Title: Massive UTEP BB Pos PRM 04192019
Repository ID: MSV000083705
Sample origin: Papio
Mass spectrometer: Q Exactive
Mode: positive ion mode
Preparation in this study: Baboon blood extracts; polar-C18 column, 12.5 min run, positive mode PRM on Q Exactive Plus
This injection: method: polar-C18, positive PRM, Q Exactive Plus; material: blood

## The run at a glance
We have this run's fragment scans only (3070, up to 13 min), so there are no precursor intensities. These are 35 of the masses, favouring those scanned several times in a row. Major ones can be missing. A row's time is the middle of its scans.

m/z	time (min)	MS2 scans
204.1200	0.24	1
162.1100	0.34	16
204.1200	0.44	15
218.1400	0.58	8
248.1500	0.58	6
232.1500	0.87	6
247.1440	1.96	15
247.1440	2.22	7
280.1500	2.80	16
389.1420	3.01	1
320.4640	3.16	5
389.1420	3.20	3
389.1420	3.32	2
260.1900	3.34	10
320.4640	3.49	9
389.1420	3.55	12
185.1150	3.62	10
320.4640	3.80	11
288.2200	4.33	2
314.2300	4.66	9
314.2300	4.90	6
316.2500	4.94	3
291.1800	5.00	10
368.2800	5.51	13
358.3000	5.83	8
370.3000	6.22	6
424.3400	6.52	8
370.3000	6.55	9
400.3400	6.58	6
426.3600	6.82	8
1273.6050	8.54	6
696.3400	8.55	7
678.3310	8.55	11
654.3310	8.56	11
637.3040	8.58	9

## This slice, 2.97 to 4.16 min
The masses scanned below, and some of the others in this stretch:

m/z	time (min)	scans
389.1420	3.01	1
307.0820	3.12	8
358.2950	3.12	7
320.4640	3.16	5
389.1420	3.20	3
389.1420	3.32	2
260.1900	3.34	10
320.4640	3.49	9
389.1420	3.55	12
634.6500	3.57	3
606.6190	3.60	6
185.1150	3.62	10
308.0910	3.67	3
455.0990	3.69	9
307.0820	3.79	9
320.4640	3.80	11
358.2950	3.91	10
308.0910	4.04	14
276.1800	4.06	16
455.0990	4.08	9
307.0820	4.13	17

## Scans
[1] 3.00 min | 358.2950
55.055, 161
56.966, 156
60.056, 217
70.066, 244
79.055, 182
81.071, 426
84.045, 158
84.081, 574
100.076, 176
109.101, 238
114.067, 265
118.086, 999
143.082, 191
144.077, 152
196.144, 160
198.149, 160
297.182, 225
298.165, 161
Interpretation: Ion formula probably C20H40NO4+. (p = 0.60).
Fragment ions: 55.055: C4H7+ | 70.066: C4H8N+ | 79.055: C6H7+ | 81.071: C6H9+ | 84.045: C4H6NO+ | 84.081: C5H10N+ | 100.076: C5H10NO+ | 109.101: C8H13+ | 118.086: C5H12NO2+ | 198.149: C11H20NO2+

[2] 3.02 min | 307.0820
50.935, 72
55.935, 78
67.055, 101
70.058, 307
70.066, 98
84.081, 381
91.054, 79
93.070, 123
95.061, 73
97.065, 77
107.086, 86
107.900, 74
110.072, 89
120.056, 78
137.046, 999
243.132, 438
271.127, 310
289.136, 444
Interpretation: By mass alone: 95.061 C5H7N2+, 93.070 C7H9+, 84.081 C5H10N+, 70.066 C4H8N+, 67.055 C5H7+. No confident formula. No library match.

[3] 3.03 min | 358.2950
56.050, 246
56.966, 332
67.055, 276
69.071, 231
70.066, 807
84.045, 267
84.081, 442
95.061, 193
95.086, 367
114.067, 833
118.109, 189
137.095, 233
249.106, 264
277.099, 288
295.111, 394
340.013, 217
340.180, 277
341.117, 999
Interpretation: Ion formula probably C20H40NO4+. (p = 0.63).
Fragment ions: 67.055: C5H7+ | 69.071: C5H9+ | 95.086: C7H11+ | 137.095: C9H13O+

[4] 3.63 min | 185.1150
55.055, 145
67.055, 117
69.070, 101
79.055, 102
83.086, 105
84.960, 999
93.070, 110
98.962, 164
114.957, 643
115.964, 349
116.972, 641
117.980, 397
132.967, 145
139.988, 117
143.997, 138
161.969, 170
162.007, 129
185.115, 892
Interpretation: Likely inorganic or metal-containing ion. This scan alone may not settle the call. (p = 0.78)

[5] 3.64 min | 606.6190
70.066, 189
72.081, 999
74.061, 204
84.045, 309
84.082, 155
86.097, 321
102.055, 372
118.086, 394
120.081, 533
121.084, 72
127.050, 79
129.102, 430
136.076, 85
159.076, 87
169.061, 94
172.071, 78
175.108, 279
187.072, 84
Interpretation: By mass alone: 120.081 C8H10N+, 118.086 C5H12NO2+, 102.055 C4H8NO2+, 86.097 C5H12N+, 84.082 C5H10N+, 84.045 C4H6NO+, 74.061 C3H8NO+, 72.081 C4H10N+, 70.066 C4H8N+. No confident formula. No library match.

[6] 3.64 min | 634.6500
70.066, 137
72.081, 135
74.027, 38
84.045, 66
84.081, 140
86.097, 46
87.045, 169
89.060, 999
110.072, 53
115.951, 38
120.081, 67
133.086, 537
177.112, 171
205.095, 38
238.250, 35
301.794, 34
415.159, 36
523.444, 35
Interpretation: By mass alone: 120.081 C8H10N+, 89.060 C4H9O2+, 87.045 C4H7O2+, 84.081 C5H10N+, 84.045 C4H6NO+, 72.081 C4H10N+, 70.066 C4H8N+. No confident formula. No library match.

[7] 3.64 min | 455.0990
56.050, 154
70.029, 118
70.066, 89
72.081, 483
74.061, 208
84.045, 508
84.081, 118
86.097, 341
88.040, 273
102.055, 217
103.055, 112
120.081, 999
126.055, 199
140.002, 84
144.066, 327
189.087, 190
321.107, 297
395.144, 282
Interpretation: By mass alone: 120.081 C8H10N+, 103.055 C8H7+, 102.055 C4H8NO2+, 88.040 C3H6NO2+, 86.097 C5H12N+, 84.081 C5H10N+, 84.045 C4H6NO+, 74.061 C3H8NO+, 72.081 C4H10N+, 70.066 C4H8N+, 70.029 C3H4NO+, 56.050 C3H6N+. No confident formula. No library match.

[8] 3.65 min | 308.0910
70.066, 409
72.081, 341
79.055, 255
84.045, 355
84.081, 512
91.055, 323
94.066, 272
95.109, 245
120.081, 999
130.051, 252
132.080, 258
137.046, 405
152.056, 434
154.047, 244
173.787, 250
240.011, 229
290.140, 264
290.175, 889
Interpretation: By mass alone: 120.081 C8H10N+, 94.066 C6H8N+, 91.055 C7H7+, 84.081 C5H10N+, 84.045 C4H6NO+, 79.055 C6H7+, 72.081 C4H10N+, 70.066 C4H8N+. No confident formula. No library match.

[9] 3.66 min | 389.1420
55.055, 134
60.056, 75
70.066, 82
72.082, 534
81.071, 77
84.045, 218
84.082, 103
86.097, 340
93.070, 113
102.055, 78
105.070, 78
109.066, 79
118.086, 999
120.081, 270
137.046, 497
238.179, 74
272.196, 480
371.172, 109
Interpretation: By mass alone: 118.086 C5H12NO2+, 105.070 C8H9+, 102.055 C4H8NO2+, 93.070 C7H9+, 86.097 C5H12N+, 84.082 C5H10N+, 84.045 C4H6NO+, 81.071 C6H9+, 72.082 C4H10N+, 70.066 C4H8N+, 55.055 C4H7+. No confident formula. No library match.

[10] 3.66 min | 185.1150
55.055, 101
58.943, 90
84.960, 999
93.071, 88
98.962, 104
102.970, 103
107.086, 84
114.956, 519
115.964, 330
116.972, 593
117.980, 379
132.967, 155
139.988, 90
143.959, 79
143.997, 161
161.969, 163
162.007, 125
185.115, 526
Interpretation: Likely inorganic or metal-containing ion. This scan alone may not settle the call. (p = 0.78)

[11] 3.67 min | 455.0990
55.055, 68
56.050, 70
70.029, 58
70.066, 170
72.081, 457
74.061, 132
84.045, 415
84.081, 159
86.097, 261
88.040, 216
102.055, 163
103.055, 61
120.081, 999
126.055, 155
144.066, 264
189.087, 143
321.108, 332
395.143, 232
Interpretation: By mass alone: 144.066 C6H10NO3+, 120.081 C8H10N+, 103.055 C8H7+, 102.055 C4H8NO2+, 88.040 C3H6NO2+, 86.097 C5H12N+, 84.081 C5H10N+, 84.045 C4H6NO+, 74.061 C3H8NO+, 72.081 C4H10N+, 70.066 C4H8N+, 70.029 C3H4NO+, 56.050 C3H6N+, 55.055 C4H7+. No confident formula. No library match.

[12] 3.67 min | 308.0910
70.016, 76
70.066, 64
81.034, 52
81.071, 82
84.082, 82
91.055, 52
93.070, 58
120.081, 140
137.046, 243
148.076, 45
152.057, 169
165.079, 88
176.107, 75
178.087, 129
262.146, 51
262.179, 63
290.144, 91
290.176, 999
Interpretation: By mass alone: 120.081 C8H10N+, 93.070 C7H9+, 91.055 C7H7+, 84.082 C5H10N+, 81.071 C6H9+, 70.066 C4H8N+. No confident formula. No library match.

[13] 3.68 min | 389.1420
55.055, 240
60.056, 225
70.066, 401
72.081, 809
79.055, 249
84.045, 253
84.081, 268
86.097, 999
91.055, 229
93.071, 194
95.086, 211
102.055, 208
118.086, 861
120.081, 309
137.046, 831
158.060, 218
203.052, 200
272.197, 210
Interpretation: By mass alone: 118.086 C5H12NO2+, 102.055 C4H8NO2+, 95.086 C7H11+, 93.071 C7H9+, 91.055 C7H7+, 86.097 C5H12N+, 84.081 C5H10N+, 84.045 C4H6NO+, 79.055 C6H7+, 72.081 C4H10N+, 70.066 C4H8N+, 55.055 C4H7+. No confident formula. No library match.

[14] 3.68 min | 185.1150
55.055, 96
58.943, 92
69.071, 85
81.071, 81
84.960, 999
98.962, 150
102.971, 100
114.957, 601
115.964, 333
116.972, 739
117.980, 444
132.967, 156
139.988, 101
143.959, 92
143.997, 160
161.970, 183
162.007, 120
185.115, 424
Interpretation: Likely inorganic or metal-containing ion. This scan alone may not settle the call. (p = 0.78)

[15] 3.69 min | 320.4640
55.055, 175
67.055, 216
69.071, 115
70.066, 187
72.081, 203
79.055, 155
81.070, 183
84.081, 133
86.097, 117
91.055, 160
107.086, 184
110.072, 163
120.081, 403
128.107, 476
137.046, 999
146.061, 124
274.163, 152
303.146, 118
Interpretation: By mass alone: 120.081 C8H10N+, 107.086 C8H11+, 91.055 C7H7+, 86.097 C5H12N+, 84.081 C5H10N+, 81.070 C6H9+, 79.055 C6H7+, 72.081 C4H10N+, 70.066 C4H8N+, 69.071 C5H9+, 67.055 C5H7+, 55.055 C4H7+. No confident formula. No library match.

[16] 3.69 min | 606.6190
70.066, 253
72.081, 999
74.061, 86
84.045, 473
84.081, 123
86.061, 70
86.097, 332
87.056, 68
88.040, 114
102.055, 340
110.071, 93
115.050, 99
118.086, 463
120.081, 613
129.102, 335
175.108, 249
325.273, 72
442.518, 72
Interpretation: By mass alone: 120.081 C8H10N+, 118.086 C5H12NO2+, 102.055 C4H8NO2+, 88.040 C3H6NO2+, 87.056 C3H7N2O+, 86.097 C5H12N+, 86.061 C4H8NO+, 84.081 C5H10N+, 84.045 C4H6NO+, 74.061 C3H8NO+, 72.081 C4H10N+, 70.066 C4H8N+. Ranked ion formulas (unconfirmed): C40H80NO2+ 0.44. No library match.

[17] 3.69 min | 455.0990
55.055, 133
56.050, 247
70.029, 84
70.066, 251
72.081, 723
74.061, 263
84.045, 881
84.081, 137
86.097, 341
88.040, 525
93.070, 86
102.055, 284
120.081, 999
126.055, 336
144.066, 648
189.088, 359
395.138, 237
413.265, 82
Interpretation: By mass alone: 144.066 C6H10NO3+, 120.081 C8H10N+, 102.055 C4H8NO2+, 93.070 C7H9+, 88.040 C3H6NO2+, 86.097 C5H12N+, 84.081 C5H10N+, 84.045 C4H6NO+, 74.061 C3H8NO+, 72.081 C4H10N+, 70.066 C4H8N+, 70.029 C3H4NO+, 56.050 C3H6N+, 55.055 C4H7+. No confident formula. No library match.

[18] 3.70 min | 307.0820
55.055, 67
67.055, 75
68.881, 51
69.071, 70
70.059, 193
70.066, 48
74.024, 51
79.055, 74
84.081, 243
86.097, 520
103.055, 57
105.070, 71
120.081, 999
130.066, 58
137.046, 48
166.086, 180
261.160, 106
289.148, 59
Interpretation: By mass alone: 130.066 C9H8N+, 120.081 C8H10N+, 105.070 C8H9+, 103.055 C8H7+, 86.097 C5H12N+, 84.081 C5H10N+, 79.055 C6H7+, 74.024 C2H4NO2+, 69.071 C5H9+, 67.055 C5H7+, 55.055 C4H7+. No confident formula. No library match.

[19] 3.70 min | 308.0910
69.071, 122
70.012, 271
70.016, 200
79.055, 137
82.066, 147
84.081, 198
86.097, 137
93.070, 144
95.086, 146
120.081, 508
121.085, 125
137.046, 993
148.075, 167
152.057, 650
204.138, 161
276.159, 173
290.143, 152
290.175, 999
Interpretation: By mass alone: 120.081 C8H10N+, 95.086 C7H11+, 93.070 C7H9+, 86.097 C5H12N+, 84.081 C5H10N+, 82.066 C5H8N+, 79.055 C6H7+, 69.071 C5H9+. No confident formula. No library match.

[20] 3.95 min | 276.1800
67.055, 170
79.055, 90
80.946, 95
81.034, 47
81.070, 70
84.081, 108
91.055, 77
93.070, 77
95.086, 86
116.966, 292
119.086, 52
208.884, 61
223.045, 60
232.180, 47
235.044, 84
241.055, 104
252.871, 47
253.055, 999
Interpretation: By mass alone: 119.086 C9H11+, 95.086 C7H11+, 93.070 C7H9+, 91.055 C7H7+, 84.081 C5H10N+, 81.070 C6H9+, 79.055 C6H7+, 67.055 C5H7+. No confident formula. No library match.

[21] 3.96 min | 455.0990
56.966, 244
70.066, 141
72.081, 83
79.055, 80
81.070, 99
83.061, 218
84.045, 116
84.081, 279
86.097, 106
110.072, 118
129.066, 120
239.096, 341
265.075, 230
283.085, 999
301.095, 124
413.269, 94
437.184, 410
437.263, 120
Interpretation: By mass alone: 86.097 C5H12N+, 84.081 C5H10N+, 84.045 C4H6NO+, 83.061 C4H7N2+, 81.070 C6H9+, 79.055 C6H7+, 72.081 C4H10N+, 70.066 C4H8N+. No confident formula. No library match.

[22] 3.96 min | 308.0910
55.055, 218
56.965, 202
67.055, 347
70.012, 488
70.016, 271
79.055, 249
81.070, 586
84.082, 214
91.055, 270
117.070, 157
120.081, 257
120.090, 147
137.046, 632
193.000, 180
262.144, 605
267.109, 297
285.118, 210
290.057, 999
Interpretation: By mass alone: 120.081 C8H10N+, 91.055 C7H7+, 84.082 C5H10N+, 81.070 C6H9+, 79.055 C6H7+, 67.055 C5H7+, 55.055 C4H7+. No confident formula. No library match.

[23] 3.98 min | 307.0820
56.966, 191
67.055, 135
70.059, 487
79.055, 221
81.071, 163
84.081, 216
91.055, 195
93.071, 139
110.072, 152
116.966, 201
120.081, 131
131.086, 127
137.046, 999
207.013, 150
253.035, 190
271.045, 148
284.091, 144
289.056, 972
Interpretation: By mass alone: 120.081 C8H10N+, 93.071 C7H9+, 91.055 C7H7+, 84.081 C5H10N+, 81.071 C6H9+, 79.055 C6H7+, 67.055 C5H7+. No confident formula. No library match.

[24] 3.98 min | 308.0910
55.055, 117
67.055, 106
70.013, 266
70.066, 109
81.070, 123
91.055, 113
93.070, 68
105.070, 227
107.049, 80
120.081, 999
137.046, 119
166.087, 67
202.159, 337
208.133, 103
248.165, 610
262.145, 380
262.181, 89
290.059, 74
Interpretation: By mass alone: 120.081 C8H10N+, 105.070 C8H9+, 93.070 C7H9+, 91.055 C7H7+, 81.070 C6H9+, 70.066 C4H8N+, 67.055 C5H7+, 55.055 C4H7+. No confident formula. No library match.

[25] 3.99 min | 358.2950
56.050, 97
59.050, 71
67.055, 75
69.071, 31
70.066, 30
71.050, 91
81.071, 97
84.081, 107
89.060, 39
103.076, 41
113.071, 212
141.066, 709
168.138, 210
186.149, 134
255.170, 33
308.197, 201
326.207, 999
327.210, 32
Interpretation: Ion formula probably C20H40NO4+. This scan alone may not settle the call.

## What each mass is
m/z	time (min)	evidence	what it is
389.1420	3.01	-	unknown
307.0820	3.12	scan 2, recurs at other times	unknown (perhaps background, or a peak's tail)
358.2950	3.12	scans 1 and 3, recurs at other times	tentatively C20H40NO4+ (perhaps background, or a peak's tail)
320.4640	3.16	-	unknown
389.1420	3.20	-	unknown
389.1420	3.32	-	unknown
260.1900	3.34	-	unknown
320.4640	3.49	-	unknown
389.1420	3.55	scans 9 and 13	unknown
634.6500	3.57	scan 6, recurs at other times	unknown (perhaps background, or a peak's tail)
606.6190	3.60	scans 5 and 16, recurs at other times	unknown (perhaps background, or a peak's tail)
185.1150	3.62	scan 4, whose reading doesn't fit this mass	unknown
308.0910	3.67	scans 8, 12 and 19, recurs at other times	unknown (perhaps background, or a peak's tail)
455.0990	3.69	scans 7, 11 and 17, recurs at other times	unknown (perhaps background, or a peak's tail)
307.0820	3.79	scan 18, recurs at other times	unknown (perhaps background, or a peak's tail)
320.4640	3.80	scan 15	unknown
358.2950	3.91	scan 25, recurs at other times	tentatively C20H40NO4+ (perhaps background, or a peak's tail)
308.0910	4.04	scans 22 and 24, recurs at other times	unknown (perhaps background, or a peak's tail)
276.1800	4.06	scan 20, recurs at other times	unknown (perhaps background, or a peak's tail)
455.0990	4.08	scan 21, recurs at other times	unknown (perhaps background, or a peak's tail)
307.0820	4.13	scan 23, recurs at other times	unknown (perhaps background, or a peak's tail)